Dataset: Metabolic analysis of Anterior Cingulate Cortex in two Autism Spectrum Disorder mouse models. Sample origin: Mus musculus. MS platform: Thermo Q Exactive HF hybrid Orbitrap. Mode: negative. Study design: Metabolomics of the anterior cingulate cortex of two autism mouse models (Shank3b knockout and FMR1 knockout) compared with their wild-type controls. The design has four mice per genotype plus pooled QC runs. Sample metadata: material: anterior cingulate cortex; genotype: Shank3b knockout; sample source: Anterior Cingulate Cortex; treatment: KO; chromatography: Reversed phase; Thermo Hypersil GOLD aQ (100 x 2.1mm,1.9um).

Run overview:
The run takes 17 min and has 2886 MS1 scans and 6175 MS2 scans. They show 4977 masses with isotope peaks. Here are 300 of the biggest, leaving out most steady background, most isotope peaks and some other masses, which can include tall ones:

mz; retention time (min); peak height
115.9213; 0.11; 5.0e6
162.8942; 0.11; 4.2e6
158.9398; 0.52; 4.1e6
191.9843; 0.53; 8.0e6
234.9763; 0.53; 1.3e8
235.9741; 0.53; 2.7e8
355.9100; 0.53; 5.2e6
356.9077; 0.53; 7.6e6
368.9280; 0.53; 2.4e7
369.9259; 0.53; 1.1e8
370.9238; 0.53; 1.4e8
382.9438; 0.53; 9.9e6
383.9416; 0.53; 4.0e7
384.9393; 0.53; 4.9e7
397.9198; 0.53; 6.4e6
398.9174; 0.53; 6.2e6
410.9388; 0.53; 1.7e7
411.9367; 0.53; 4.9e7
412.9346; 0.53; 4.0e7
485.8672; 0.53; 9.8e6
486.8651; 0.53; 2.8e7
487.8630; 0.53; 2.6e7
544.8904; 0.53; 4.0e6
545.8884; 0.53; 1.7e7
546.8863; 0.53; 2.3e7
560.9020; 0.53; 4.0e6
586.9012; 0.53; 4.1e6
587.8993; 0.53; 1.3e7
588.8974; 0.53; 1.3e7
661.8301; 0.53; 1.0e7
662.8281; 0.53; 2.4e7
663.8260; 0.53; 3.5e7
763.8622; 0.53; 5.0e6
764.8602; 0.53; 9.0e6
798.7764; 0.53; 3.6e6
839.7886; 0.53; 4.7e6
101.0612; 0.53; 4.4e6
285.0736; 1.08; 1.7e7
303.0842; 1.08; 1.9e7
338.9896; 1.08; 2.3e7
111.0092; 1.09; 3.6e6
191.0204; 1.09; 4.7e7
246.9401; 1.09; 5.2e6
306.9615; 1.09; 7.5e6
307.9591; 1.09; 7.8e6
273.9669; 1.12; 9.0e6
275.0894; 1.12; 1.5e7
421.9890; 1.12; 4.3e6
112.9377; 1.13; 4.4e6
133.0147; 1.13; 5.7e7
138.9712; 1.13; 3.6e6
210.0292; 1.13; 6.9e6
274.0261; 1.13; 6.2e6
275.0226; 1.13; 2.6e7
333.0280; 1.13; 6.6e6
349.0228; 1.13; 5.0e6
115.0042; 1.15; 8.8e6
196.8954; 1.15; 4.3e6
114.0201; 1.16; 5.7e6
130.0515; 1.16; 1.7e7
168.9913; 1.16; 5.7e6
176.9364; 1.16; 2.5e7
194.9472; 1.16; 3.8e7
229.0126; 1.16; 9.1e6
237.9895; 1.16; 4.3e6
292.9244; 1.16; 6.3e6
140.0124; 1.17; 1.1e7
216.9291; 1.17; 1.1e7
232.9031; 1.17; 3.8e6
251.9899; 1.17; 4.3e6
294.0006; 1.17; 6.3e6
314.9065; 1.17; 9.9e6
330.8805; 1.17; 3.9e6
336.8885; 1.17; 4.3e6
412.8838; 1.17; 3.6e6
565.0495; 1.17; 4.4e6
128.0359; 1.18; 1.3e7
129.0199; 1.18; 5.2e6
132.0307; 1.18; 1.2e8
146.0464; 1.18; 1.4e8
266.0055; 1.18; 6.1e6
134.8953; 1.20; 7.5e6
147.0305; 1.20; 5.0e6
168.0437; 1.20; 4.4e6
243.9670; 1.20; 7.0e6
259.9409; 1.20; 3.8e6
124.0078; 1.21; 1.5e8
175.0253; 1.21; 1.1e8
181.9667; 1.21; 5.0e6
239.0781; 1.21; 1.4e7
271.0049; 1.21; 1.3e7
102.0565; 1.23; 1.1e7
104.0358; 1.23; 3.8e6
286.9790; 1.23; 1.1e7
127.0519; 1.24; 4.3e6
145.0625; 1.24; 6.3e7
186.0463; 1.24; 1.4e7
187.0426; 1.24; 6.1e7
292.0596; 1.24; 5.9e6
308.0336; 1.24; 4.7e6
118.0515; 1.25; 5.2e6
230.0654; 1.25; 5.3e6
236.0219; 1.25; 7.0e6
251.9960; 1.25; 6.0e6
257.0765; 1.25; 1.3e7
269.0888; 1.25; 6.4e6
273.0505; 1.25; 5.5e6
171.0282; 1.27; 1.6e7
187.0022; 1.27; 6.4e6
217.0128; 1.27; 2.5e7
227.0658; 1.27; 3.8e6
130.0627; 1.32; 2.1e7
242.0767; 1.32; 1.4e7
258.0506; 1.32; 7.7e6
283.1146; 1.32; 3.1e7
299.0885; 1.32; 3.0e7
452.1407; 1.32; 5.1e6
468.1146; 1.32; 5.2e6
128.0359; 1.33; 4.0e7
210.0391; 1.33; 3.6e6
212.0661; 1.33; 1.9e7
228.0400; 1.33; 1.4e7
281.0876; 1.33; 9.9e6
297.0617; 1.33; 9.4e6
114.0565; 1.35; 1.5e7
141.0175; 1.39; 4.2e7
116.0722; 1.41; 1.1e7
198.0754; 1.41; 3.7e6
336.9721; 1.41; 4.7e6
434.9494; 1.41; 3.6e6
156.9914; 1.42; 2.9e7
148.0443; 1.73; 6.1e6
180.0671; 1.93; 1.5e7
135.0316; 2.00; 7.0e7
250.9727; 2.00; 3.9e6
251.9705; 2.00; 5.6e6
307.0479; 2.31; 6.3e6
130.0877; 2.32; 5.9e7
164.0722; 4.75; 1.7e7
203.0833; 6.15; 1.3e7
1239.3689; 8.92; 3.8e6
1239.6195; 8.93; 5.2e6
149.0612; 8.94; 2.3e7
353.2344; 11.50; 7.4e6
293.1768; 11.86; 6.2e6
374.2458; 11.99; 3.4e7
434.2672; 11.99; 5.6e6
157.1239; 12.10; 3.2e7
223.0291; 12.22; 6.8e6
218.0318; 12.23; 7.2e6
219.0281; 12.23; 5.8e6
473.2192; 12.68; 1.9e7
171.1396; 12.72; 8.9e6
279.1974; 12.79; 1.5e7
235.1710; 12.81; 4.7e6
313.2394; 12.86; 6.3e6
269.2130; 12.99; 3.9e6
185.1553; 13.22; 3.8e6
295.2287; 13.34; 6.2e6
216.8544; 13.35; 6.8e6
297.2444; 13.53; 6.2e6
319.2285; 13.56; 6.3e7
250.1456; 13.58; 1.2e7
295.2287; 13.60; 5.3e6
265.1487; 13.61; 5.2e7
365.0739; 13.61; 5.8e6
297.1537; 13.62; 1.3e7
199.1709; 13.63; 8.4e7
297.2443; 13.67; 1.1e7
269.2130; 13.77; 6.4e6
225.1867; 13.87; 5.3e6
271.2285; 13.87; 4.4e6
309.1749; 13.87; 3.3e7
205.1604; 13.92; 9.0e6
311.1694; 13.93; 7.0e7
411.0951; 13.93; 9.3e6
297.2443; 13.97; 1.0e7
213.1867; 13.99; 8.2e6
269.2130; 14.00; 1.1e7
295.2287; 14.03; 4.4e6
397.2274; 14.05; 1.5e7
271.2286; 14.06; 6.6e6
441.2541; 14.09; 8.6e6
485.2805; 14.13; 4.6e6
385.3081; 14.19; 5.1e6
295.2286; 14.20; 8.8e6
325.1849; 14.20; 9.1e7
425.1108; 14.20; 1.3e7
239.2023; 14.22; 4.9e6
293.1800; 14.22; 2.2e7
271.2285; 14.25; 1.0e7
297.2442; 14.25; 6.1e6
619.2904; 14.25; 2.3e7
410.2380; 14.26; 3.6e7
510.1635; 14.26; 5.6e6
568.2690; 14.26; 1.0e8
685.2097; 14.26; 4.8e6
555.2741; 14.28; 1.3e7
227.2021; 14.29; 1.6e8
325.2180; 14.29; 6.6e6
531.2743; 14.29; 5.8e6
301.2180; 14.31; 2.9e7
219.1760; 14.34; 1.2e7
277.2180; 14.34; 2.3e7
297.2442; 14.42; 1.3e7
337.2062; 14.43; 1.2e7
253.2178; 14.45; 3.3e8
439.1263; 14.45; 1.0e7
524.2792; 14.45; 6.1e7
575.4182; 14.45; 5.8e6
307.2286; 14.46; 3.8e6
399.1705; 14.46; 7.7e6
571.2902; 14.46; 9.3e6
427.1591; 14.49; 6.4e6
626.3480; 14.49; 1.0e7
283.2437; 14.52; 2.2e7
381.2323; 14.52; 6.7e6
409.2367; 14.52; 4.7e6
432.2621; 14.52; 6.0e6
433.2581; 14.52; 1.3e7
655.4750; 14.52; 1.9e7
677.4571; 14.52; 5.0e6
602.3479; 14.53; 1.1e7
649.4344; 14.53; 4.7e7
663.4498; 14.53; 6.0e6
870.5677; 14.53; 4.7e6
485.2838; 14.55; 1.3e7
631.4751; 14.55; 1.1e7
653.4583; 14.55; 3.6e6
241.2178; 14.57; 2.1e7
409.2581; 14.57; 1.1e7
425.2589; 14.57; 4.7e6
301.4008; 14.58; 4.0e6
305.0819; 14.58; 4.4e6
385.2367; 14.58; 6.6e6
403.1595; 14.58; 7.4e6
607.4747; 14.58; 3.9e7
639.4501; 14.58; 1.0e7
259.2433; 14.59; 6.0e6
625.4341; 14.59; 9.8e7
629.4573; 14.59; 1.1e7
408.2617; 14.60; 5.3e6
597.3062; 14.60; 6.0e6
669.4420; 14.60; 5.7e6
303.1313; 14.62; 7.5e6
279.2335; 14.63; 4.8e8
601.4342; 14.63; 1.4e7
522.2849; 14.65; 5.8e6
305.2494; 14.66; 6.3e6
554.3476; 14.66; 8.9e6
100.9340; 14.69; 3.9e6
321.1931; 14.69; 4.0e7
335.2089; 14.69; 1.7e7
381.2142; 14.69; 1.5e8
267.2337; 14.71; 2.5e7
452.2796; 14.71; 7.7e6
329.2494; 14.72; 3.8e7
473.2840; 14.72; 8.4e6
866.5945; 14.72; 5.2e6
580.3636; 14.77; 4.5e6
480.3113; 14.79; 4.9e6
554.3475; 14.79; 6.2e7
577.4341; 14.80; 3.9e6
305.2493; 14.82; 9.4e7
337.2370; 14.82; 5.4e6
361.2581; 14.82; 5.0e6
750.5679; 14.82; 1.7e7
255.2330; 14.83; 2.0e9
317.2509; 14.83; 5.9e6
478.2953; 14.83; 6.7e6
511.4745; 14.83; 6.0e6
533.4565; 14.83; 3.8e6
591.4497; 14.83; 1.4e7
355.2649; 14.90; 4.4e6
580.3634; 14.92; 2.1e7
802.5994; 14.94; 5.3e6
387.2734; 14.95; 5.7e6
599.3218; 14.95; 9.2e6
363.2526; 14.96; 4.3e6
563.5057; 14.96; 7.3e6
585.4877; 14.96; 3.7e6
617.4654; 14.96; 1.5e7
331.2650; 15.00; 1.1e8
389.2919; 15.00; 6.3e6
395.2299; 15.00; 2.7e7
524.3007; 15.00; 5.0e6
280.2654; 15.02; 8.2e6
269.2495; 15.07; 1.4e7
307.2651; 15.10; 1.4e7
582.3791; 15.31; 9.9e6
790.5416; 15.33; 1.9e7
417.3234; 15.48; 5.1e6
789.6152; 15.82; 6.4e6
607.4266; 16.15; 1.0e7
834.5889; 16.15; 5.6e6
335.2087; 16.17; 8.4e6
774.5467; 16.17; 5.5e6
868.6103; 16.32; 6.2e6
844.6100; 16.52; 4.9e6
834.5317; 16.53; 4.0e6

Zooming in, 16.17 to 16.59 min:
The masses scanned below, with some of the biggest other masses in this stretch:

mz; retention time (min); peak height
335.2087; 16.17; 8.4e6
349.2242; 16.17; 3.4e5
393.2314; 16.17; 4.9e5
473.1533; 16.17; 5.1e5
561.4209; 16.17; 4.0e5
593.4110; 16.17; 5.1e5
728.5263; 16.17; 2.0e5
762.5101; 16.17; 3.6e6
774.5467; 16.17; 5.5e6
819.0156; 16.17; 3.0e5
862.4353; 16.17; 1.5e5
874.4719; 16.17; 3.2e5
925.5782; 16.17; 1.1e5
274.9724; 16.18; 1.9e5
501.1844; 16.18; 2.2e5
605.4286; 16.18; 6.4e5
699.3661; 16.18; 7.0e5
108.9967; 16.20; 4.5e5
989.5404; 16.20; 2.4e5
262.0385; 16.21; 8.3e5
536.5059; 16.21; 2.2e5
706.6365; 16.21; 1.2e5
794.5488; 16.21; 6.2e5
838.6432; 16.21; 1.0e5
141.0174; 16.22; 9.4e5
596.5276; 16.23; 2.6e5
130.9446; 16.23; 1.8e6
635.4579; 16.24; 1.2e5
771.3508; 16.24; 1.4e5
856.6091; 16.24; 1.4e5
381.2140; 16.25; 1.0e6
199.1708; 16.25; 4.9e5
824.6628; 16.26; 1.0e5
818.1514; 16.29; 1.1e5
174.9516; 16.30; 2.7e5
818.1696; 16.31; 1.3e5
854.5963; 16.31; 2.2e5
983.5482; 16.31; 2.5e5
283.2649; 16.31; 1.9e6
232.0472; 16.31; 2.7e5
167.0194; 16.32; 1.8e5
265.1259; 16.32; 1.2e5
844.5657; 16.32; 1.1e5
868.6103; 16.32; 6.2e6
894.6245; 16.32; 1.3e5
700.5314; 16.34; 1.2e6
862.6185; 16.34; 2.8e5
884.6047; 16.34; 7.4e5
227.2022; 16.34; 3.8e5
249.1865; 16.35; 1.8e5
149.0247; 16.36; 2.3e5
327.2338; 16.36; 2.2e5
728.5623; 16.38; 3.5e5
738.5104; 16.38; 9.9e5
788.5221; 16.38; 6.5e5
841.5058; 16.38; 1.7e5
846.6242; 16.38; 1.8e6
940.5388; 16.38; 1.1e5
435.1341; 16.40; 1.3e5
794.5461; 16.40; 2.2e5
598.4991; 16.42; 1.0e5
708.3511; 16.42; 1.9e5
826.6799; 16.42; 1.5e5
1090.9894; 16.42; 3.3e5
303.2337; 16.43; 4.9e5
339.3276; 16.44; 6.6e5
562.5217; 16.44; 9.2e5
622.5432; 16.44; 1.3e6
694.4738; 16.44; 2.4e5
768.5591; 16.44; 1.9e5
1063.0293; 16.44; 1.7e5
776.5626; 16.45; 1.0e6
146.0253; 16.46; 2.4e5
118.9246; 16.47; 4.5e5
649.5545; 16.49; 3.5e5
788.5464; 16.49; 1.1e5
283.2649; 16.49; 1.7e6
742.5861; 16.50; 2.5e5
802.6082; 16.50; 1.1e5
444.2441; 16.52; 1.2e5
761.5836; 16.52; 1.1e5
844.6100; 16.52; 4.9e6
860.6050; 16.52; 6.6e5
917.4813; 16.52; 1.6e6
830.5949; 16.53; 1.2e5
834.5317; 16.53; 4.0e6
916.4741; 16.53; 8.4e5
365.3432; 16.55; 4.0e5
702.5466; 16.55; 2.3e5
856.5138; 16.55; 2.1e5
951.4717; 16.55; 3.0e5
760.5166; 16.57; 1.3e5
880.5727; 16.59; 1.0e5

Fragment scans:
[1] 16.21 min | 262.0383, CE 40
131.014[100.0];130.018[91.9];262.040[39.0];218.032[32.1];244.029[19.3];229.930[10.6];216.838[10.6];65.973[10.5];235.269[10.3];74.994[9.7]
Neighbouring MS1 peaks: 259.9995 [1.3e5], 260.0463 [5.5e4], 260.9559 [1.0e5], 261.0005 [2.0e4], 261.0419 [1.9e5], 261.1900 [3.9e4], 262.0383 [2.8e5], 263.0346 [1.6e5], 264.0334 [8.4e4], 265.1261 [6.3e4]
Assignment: Likely metal adduct ion. Estimated probability 0.60.

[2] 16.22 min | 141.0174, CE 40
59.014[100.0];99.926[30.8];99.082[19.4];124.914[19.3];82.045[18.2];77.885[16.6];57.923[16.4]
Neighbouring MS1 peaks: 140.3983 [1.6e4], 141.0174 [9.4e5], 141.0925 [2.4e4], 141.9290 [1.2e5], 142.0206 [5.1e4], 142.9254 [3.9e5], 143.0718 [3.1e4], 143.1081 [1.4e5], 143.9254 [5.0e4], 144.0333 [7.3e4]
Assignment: No confident match or formula.

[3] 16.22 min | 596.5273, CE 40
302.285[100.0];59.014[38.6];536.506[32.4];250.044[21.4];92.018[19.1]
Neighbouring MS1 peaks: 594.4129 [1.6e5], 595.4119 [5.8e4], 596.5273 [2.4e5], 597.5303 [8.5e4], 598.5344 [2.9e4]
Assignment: Assigned ions: 536.506 C34H66NO3-, 59.014 C2H3O2-. Ion formula probably C36H70NO5-. Estimated probability 0.78.

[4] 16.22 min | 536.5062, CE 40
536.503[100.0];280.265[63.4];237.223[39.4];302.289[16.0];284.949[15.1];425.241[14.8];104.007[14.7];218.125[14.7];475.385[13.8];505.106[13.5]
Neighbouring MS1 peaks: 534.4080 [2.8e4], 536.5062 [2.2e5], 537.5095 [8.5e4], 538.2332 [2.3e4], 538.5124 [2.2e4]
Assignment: Elutes with scan 3, whose fragments include this mass, so it may be a piece formed before the scan. Without that clue: Candidate ion formulas, none certain: C34H66NO3-, score 0.58. Top candidate: [M-H]- of C34H67NO3. Assuming C34H66NO3-: fragments: 280.265 C18H34NO-, 237.223 C16H29O-.

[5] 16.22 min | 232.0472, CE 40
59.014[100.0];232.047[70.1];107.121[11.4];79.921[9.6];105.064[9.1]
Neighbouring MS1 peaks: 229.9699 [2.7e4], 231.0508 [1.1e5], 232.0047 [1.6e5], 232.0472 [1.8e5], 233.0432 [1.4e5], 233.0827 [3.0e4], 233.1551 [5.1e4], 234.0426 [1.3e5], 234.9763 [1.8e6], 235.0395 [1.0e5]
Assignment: Ion formula probably C8H10NO7-. Estimated probability 0.56.
Ranked candidates for C8H11NO7 [M-H]-: 2,3-diacetyloxy-4-amino-4-oxobutanoic acid, CC(=O)OC(C(N)=O)C(OC(C)=O)C(=O)O 0.22; something else 0.78

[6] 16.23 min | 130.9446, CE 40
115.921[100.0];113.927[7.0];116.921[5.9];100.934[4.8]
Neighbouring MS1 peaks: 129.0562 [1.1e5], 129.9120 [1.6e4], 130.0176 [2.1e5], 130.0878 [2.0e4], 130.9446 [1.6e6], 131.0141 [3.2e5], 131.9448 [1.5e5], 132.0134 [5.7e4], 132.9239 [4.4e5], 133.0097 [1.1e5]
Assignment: Likely inorganic or metal-containing ion. Estimated probability 0.80.

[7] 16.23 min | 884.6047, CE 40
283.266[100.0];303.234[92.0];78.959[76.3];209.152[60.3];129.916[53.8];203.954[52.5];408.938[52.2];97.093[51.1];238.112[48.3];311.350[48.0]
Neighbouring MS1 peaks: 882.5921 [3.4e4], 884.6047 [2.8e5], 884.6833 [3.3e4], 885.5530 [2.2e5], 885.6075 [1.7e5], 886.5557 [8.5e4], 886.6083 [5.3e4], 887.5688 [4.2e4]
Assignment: Assigned product ions: 303.234 C20H31O2-, 283.266 C18H35O2-. Tentatively the lipid PC 38:4;O (C46H84NO9P, [M+CH3COO]-).

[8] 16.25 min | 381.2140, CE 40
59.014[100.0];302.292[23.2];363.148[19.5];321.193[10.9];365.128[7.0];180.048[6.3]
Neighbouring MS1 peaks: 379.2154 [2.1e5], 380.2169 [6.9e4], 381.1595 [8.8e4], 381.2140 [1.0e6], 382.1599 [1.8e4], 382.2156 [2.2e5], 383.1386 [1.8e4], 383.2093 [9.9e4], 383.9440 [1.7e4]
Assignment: Mass differences fit C2H4O2 to 321.193. Candidate ion formulas, none certain: C17H33O9-, score 0.46.

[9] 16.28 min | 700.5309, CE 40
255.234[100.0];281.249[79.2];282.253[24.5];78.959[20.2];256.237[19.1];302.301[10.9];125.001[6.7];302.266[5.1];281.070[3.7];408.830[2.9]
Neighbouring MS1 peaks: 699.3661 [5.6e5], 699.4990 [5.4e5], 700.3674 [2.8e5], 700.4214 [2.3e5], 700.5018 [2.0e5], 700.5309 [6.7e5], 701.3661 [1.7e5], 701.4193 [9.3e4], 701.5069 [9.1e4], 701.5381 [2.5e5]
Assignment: Peaks explained: 281.249 C18H33O2-, 255.234 C16H31O2-, 125.001 C2H6O4P-, 78.959 O3P-. Ion C39H75NO7P-, likely [M-H]- of C39H76NO7P; structure open. Estimated probability 0.94.

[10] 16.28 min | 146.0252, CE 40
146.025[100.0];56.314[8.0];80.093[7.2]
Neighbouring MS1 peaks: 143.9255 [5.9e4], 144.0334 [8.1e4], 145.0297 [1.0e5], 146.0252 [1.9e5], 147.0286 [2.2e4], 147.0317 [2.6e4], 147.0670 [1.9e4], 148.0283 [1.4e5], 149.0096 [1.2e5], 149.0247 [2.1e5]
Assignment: Ion formula probably C8H4NO2-. A better scan would help confirm this.

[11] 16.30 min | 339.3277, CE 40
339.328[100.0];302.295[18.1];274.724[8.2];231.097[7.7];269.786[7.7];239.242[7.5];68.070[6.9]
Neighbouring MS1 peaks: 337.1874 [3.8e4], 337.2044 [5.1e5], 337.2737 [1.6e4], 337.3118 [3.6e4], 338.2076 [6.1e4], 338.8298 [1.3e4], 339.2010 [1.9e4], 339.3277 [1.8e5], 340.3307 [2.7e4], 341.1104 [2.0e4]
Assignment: Ion formula probably C22H43O2-.

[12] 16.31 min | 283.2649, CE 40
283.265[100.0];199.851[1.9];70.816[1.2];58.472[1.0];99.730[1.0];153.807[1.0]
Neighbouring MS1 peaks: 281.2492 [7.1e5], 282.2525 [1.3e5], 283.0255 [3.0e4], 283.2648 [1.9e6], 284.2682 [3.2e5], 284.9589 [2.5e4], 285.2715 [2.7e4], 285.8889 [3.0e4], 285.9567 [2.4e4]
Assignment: Ion formula probably C18H35O2-. A better scan would help confirm this.

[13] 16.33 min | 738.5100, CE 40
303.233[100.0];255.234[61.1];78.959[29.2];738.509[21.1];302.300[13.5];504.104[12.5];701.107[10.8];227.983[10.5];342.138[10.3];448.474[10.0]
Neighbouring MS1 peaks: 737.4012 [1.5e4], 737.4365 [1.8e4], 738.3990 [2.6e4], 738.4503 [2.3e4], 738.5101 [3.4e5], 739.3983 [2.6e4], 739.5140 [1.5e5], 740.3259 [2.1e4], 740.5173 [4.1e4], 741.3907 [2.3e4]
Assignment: Fragment formulas: 303.233 C20H31O2-, 255.234 C16H31O2-. Probably PE 36:4, C41H74NO8P, as [M-H]-. Estimated probability 0.90.

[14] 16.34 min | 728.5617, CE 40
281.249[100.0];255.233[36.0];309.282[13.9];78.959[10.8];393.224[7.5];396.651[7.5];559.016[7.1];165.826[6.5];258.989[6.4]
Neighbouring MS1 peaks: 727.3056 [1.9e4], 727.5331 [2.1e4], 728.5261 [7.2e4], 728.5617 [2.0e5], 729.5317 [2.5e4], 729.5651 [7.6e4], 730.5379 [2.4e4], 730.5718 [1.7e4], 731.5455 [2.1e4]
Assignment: Peaks explained: 281.249 C18H33O2-, 255.233 C16H31O2-, 78.959 O3P-. Ion C41H79NO7P-, likely [M-H]- of C41H80NO7P; structure open. Estimated probability 0.90.

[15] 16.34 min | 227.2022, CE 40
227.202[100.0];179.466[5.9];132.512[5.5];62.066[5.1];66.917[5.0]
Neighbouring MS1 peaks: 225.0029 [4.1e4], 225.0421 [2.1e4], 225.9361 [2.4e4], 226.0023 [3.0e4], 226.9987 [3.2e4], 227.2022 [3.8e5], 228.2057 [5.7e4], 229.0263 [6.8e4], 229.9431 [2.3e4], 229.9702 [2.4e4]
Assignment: Ion formula probably C14H27O2-. A better scan would help confirm this.

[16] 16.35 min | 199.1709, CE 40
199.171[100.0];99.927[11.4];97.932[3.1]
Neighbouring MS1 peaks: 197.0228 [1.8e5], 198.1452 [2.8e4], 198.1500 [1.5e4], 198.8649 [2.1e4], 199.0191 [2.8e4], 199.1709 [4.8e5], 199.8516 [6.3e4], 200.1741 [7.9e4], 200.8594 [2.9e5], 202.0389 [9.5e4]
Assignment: The ion is C12H23O2-.

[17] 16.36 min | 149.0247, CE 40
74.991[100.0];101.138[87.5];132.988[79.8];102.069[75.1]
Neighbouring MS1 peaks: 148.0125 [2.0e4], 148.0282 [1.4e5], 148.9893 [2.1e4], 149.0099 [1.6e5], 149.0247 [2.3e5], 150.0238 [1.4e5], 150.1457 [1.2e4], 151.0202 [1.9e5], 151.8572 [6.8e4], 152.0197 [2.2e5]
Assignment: Ion formula probably C8H5O3-.

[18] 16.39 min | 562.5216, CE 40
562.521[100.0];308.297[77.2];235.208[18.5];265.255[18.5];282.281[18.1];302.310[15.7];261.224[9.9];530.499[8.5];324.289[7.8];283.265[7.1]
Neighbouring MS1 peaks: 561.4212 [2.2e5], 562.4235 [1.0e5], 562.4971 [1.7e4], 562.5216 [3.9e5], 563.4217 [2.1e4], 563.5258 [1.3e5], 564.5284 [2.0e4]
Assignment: Ion C36H68NO3-, likely [M-H]- of C36H69NO3; structure open. Estimated probability 0.97.

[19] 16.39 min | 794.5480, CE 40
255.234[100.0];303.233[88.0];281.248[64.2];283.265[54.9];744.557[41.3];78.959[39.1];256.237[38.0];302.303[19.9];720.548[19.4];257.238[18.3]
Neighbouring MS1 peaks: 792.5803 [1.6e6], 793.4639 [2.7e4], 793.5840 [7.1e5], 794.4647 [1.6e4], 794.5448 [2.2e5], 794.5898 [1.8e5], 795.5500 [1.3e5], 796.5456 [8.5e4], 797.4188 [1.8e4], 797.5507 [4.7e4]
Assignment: Mass differences fit C2H2O3 to 720.548. Probably PC 34:1, C42H82NO8P, as [M+Cl]-. This ion alone may not settle the call. Estimated probability 0.71.

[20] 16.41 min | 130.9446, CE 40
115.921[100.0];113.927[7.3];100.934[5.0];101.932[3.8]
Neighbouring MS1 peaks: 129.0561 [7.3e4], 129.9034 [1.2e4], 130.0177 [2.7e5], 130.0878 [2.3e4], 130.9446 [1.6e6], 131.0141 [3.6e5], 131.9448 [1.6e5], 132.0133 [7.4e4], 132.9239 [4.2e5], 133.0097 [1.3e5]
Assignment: Likely inorganic or metal-containing ion. Estimated probability 0.80.

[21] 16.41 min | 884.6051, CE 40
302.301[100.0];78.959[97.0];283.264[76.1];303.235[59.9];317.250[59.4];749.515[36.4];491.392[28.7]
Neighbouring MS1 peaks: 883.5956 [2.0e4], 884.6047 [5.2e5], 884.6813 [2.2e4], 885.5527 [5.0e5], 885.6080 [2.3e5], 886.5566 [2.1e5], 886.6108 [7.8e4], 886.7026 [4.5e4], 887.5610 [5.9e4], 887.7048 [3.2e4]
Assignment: Ion formula probably C48H87NO11P-. A better scan would help confirm this. Estimated probability 0.80.

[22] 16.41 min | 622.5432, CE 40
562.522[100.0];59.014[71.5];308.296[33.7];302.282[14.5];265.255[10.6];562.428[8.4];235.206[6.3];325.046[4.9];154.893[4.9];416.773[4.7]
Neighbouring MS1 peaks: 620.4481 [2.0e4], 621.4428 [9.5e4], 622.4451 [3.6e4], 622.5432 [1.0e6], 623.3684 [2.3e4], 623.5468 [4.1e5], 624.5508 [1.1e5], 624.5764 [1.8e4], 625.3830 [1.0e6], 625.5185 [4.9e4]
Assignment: Appears at about the same time as scan 18, and the two masses fit one molecule, C36H69NO3, as [M-H]- there and [M+CH3COO]- here. The ion is then C38H72NO5-.

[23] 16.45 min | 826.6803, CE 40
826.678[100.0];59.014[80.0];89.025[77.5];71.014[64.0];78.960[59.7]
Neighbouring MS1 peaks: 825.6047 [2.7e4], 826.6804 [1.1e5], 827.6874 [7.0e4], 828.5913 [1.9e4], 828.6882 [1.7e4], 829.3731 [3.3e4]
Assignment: Fragment formulas: 89.025 C3H5O3-, 59.014 C2H3O2-. Ion C48H92NO9-, likely [M-H]- of C48H93NO9; structure open. Estimated probability 0.80.

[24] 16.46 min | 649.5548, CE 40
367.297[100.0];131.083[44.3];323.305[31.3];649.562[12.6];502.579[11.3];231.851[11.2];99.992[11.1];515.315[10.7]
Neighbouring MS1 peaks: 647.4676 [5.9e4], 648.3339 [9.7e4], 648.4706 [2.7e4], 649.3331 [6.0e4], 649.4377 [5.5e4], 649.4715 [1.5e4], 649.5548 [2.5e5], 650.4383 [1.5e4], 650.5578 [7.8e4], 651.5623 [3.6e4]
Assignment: Fragment formulas: 367.297 C21H39N2O3-, 131.083 C5H11N2O2-. Ion C39H73N2O5-, likely [M-H]- of C39H74N2O5; structure open. Estimated probability 0.94. Likely class: Carboxylic acids and derivatives.
Ranked candidates for C39H74N2O5 [M-H]-: CCCCCCCCC=CCCCCCCCC(=O)OC(CCCCCCCC)CCCCCCC(=O)NC(CCCN)C(=O)O 0.11; CCCCCCCCC=CCCCCCCCC(=O)OC(CCCCCCCCCCCCC)CC(=O)NC(CCCN)C(=O)O (in silico) 0.05; something else 0.84

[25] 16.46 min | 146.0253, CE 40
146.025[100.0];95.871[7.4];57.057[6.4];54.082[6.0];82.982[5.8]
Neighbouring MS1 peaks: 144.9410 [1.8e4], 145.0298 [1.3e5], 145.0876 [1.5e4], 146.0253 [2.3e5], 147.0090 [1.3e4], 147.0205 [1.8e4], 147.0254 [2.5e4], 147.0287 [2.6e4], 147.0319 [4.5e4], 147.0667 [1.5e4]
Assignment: Ion C8H4NO2-, likely [M-H]- of C8H5NO2; structure open.

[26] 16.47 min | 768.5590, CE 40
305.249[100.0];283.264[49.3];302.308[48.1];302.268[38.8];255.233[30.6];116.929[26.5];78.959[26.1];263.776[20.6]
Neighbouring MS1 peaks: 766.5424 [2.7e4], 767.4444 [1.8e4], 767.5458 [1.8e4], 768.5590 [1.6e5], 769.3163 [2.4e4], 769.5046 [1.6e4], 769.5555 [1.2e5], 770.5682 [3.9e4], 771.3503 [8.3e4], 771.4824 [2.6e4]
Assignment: Fragment formulas: 305.249 C20H33O2-, 302.308 C18H40NO2-, 255.233 C16H31O2-, 78.959 O3P-. Ion C43H79NO8P-, likely [M-H]- of C43H80NO8P; structure open. Estimated probability 0.74.

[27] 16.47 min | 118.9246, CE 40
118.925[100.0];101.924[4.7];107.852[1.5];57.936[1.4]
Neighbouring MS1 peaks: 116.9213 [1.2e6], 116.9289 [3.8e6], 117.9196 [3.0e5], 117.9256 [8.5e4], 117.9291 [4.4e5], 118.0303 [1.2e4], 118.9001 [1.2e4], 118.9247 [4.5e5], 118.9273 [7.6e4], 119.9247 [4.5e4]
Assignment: Likely inorganic or metal-containing ion. A better scan would help confirm this. Estimated probability 0.78.

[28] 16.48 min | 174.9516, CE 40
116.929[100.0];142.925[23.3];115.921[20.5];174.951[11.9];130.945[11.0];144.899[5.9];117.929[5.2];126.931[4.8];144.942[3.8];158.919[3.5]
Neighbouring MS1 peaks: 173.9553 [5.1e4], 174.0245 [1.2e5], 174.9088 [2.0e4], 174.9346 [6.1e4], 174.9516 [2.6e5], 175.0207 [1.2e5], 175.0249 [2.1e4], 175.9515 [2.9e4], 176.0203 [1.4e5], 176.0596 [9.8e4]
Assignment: Likely inorganic or metal-containing ion. Estimated probability 0.80. The spectrum may be mixed.

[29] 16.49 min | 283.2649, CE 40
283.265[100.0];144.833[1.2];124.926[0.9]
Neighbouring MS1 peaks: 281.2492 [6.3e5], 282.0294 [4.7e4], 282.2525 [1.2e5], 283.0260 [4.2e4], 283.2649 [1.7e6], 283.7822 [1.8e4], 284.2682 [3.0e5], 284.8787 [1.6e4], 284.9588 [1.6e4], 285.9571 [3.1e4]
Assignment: The ion is C18H35O2-. A better scan would help confirm this.

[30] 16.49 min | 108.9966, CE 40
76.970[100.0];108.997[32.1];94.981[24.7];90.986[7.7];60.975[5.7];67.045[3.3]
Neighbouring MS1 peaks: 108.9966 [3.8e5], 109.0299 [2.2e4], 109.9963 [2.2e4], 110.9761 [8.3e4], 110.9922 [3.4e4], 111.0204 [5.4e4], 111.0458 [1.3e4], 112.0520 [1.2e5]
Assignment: Mass differences fit CH4O to 76.970. Ion C2H5O3S-, likely [M-H]- of C2H6O3S; structure open. A better scan would help confirm this. Estimated probability 0.81.
Ranked candidates for C2H6O3S [M-H]-: C=S(=O)(O)OC 0.18; Methyl methanesulfonate, COS(C)(=O)=O 0.04; something else 0.78

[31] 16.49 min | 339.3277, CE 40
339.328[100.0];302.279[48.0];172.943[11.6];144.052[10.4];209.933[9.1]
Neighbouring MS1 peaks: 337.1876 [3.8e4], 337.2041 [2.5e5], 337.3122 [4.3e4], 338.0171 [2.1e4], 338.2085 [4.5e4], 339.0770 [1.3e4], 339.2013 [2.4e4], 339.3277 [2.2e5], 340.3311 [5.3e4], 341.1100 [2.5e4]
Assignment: The ion is C22H43O2-.

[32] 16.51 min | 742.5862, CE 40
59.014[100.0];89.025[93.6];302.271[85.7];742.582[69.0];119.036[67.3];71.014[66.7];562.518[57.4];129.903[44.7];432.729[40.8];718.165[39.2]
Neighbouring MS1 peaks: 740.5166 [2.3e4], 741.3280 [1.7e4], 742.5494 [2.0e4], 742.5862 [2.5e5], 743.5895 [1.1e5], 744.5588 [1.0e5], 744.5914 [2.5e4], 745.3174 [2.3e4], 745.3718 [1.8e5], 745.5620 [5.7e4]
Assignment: Fragments: 89.025 C3H5O3-, 59.014 C2H3O2-. Probably HexCer 36:1;O3, C42H81NO9, as [M-H]-. Estimated probability 0.80.

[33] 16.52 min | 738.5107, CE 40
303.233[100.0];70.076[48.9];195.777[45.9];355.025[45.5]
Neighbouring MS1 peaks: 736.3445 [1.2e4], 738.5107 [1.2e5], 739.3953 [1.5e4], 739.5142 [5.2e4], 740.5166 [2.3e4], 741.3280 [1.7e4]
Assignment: Ion C41H73NO8P-, likely [M-H]- of C41H74NO8P; structure open.

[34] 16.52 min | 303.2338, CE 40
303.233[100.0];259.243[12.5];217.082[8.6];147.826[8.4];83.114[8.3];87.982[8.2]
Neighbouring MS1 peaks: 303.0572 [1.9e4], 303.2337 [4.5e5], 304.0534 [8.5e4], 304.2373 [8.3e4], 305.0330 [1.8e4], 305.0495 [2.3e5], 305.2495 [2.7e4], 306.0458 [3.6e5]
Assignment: Mass differences fit CO2 to 259.243. The ion is C20H31O2-. May be an in-source fragment.

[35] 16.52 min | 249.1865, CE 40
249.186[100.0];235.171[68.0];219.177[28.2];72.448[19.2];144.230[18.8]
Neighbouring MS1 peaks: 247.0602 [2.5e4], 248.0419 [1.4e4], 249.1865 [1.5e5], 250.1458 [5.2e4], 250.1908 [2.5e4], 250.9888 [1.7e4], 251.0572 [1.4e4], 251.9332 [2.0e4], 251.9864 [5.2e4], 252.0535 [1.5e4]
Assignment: Mass differences fit CH2O to 219.177. Assigned product ions: 235.171 C15H23O2-, 219.177 C15H23O-. The ion is C16H25O2-. Estimated probability 0.99.

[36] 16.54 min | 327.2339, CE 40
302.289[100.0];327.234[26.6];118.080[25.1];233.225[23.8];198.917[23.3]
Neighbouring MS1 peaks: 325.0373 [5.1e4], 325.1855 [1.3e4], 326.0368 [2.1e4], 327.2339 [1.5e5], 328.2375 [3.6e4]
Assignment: Ion formula probably C22H31O2-. May be an in-source fragment. Much of the strong signal is not assigned to this ion.

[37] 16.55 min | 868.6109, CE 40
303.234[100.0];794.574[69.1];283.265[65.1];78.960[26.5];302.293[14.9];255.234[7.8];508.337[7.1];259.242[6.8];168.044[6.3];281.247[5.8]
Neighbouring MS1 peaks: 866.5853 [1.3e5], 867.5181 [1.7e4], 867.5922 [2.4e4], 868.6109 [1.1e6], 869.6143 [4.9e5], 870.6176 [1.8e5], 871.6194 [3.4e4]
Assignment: Assigned product ions: 794.574 C45H81NO8P-, 303.234 C20H31O2-, 283.265 C18H35O2-, 255.234 C16H31O2-, 168.044 C4H11NO4P-, 78.960 O3P-. Fragments are those of a phosphatidylcholine. Mass fits PC 18:0_20:4, C46H84NO8P, as [M+CH3COO]-. Double-bond positions are not determined.

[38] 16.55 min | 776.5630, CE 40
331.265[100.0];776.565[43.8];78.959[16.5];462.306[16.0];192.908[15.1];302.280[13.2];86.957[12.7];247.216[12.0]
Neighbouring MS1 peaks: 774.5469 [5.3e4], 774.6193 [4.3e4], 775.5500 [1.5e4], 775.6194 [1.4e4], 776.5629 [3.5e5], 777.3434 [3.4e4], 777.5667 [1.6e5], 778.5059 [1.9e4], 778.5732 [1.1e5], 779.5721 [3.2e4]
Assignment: Fragment formulas: 331.265 C22H35O2-, 78.959 O3P-. Ion C45H79NO7P-, likely [M-H]- of C45H80NO7P; structure open. Estimated probability 0.94.

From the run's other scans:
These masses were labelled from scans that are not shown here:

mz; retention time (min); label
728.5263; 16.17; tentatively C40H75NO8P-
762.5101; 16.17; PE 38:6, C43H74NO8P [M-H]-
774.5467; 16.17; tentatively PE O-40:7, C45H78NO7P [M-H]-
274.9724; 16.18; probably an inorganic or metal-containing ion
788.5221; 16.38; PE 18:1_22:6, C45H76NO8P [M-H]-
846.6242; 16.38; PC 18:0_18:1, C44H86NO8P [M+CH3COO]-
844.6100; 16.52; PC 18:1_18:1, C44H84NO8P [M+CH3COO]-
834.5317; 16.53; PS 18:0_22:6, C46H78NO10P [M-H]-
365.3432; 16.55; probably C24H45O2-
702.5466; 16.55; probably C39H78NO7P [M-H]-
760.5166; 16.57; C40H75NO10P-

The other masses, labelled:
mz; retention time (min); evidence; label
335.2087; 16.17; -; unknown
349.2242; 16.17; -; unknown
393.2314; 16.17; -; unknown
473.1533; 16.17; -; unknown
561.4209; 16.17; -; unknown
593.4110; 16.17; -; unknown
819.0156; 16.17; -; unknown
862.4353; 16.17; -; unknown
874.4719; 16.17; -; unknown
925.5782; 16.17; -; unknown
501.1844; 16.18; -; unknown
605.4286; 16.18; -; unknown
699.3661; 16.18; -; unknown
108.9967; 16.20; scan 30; probably C2H6O3S [M-H]-
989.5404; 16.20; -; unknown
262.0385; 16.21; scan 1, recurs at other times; probably a metal adduct ion (perhaps background, or a peak's tail)
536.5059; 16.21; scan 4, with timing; probably an in-source fragment of the molecule that gives 596.5276 (tentatively C36H70NO5-)
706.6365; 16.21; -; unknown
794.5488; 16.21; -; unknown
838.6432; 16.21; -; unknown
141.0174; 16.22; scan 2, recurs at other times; unknown (perhaps background, or a peak's tail)
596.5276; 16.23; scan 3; tentatively C36H70NO5-
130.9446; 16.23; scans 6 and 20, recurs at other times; probably an inorganic or metal-containing ion (perhaps background, or a peak's tail)
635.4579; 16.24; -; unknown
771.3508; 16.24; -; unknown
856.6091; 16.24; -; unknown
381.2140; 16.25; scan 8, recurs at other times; unknown (perhaps background, or a peak's tail)
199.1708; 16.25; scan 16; probably C12H23O2-
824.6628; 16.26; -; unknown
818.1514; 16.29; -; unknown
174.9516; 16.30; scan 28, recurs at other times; probably an inorganic or metal-containing ion (perhaps background, or a peak's tail)
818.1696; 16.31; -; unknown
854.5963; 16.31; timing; probably [M+HCOO]- of the molecule that gives 868.6103 (PC 18:0_20:4)
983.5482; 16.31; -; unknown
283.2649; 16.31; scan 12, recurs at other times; tentatively C18H35O2- (perhaps background, or a peak's tail)
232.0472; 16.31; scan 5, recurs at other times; tentatively C8H10NO7- (perhaps background, or a peak's tail)
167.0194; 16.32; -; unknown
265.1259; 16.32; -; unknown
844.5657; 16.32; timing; probably [M+Cl]- of the molecule that gives 868.6103 (PC 18:0_20:4)
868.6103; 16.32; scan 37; PC 18:0_20:4, C46H84NO8P [M+CH3COO]-
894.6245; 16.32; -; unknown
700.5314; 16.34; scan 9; probably C39H76NO7P [M-H]-
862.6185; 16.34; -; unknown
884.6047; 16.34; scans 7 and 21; tentatively PC 38:4;O, C46H84NO9P [M+CH3COO]-
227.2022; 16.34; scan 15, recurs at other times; tentatively C14H27O2- (perhaps background, or a peak's tail)
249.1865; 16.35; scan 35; C16H25O2-
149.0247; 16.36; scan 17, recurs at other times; tentatively C8H5O3- (perhaps background, or a peak's tail)
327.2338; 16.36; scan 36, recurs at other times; tentatively C22H31O2- (the spectrum may be mixed) (perhaps background, or a peak's tail)
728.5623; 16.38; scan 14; probably C41H80NO7P [M-H]-
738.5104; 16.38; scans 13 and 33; likely PE 36:4, C41H74NO8P [M-H]-
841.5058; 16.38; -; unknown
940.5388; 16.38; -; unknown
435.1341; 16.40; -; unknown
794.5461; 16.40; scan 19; likely PC 34:1, C42H82NO8P [M+Cl]-
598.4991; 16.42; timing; probably [M+Cl]- of the molecule that gives 562.5217 (C36H69NO3)
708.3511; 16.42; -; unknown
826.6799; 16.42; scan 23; probably C48H93NO9 [M-H]-
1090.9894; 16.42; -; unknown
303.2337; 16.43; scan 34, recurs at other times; probably C20H31O2- (perhaps background, or a peak's tail)
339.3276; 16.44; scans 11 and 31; tentatively C22H43O2-
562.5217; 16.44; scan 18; probably C36H69NO3 [M-H]-
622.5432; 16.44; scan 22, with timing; probably [M+CH3COO]- of the molecule that gives 562.5217 (C36H69NO3)
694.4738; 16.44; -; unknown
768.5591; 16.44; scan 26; probably C43H80NO8P [M-H]-
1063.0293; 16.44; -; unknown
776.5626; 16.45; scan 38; probably C45H80NO7P [M-H]-
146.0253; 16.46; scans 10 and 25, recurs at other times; probably C8H5NO2 [M-H]- (perhaps background, or a peak's tail)
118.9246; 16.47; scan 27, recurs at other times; probably an inorganic or metal-containing ion (perhaps background, or a peak's tail)
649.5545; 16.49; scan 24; probably C39H74N2O5 [M-H]-
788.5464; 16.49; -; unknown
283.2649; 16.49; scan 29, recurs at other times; probably C18H35O2- (perhaps background, or a peak's tail)
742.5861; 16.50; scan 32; likely HexCer 36:1;O3, C42H81NO9 [M-H]-
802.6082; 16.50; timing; probably [M+CH3COO]- of the molecule that gives 742.5861 (likely HexCer 36:1;O3)
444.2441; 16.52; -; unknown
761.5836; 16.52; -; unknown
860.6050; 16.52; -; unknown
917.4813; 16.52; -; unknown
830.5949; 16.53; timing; probably [M+HCOO]- of the molecule that gives 844.6100 (PC 18:1_18:1)
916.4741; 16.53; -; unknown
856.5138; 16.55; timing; probably [M+Na-2H]- of the molecule that gives 834.5317 (PS 18:0_22:6)
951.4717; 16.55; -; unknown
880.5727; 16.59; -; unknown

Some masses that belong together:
- At 16.32 min, 3 masses probably come from one molecule, PC 18:0_20:4 (C46H84NO8P): 868.6103 [M+CH3COO]-, 854.5963 [M+HCOO]- and 844.5657 [M+Cl]-.
- At 16.44 min, 3 masses probably come from one molecule, C36H69NO3: 562.5217 [M-H]-, 622.5432 [M+CH3COO]- and 598.4991 [M+Cl]-.
- At 16.50 min, 2 masses probably come from one molecule, likely HexCer 36:1;O3 (C42H81NO9): 742.5861 [M-H]- and 802.6082 [M+CH3COO]-.
- At 16.52 min, 2 masses probably come from one molecule, PC 18:1_18:1 (C44H84NO8P): 844.6100 [M+CH3COO]- and 830.5949 [M+HCOO]-.
- At 16.53 min, 2 masses probably come from one molecule, PS 18:0_22:6 (C46H78NO10P): 834.5317 [M-H]- and 856.5138 [M+Na-2H]-.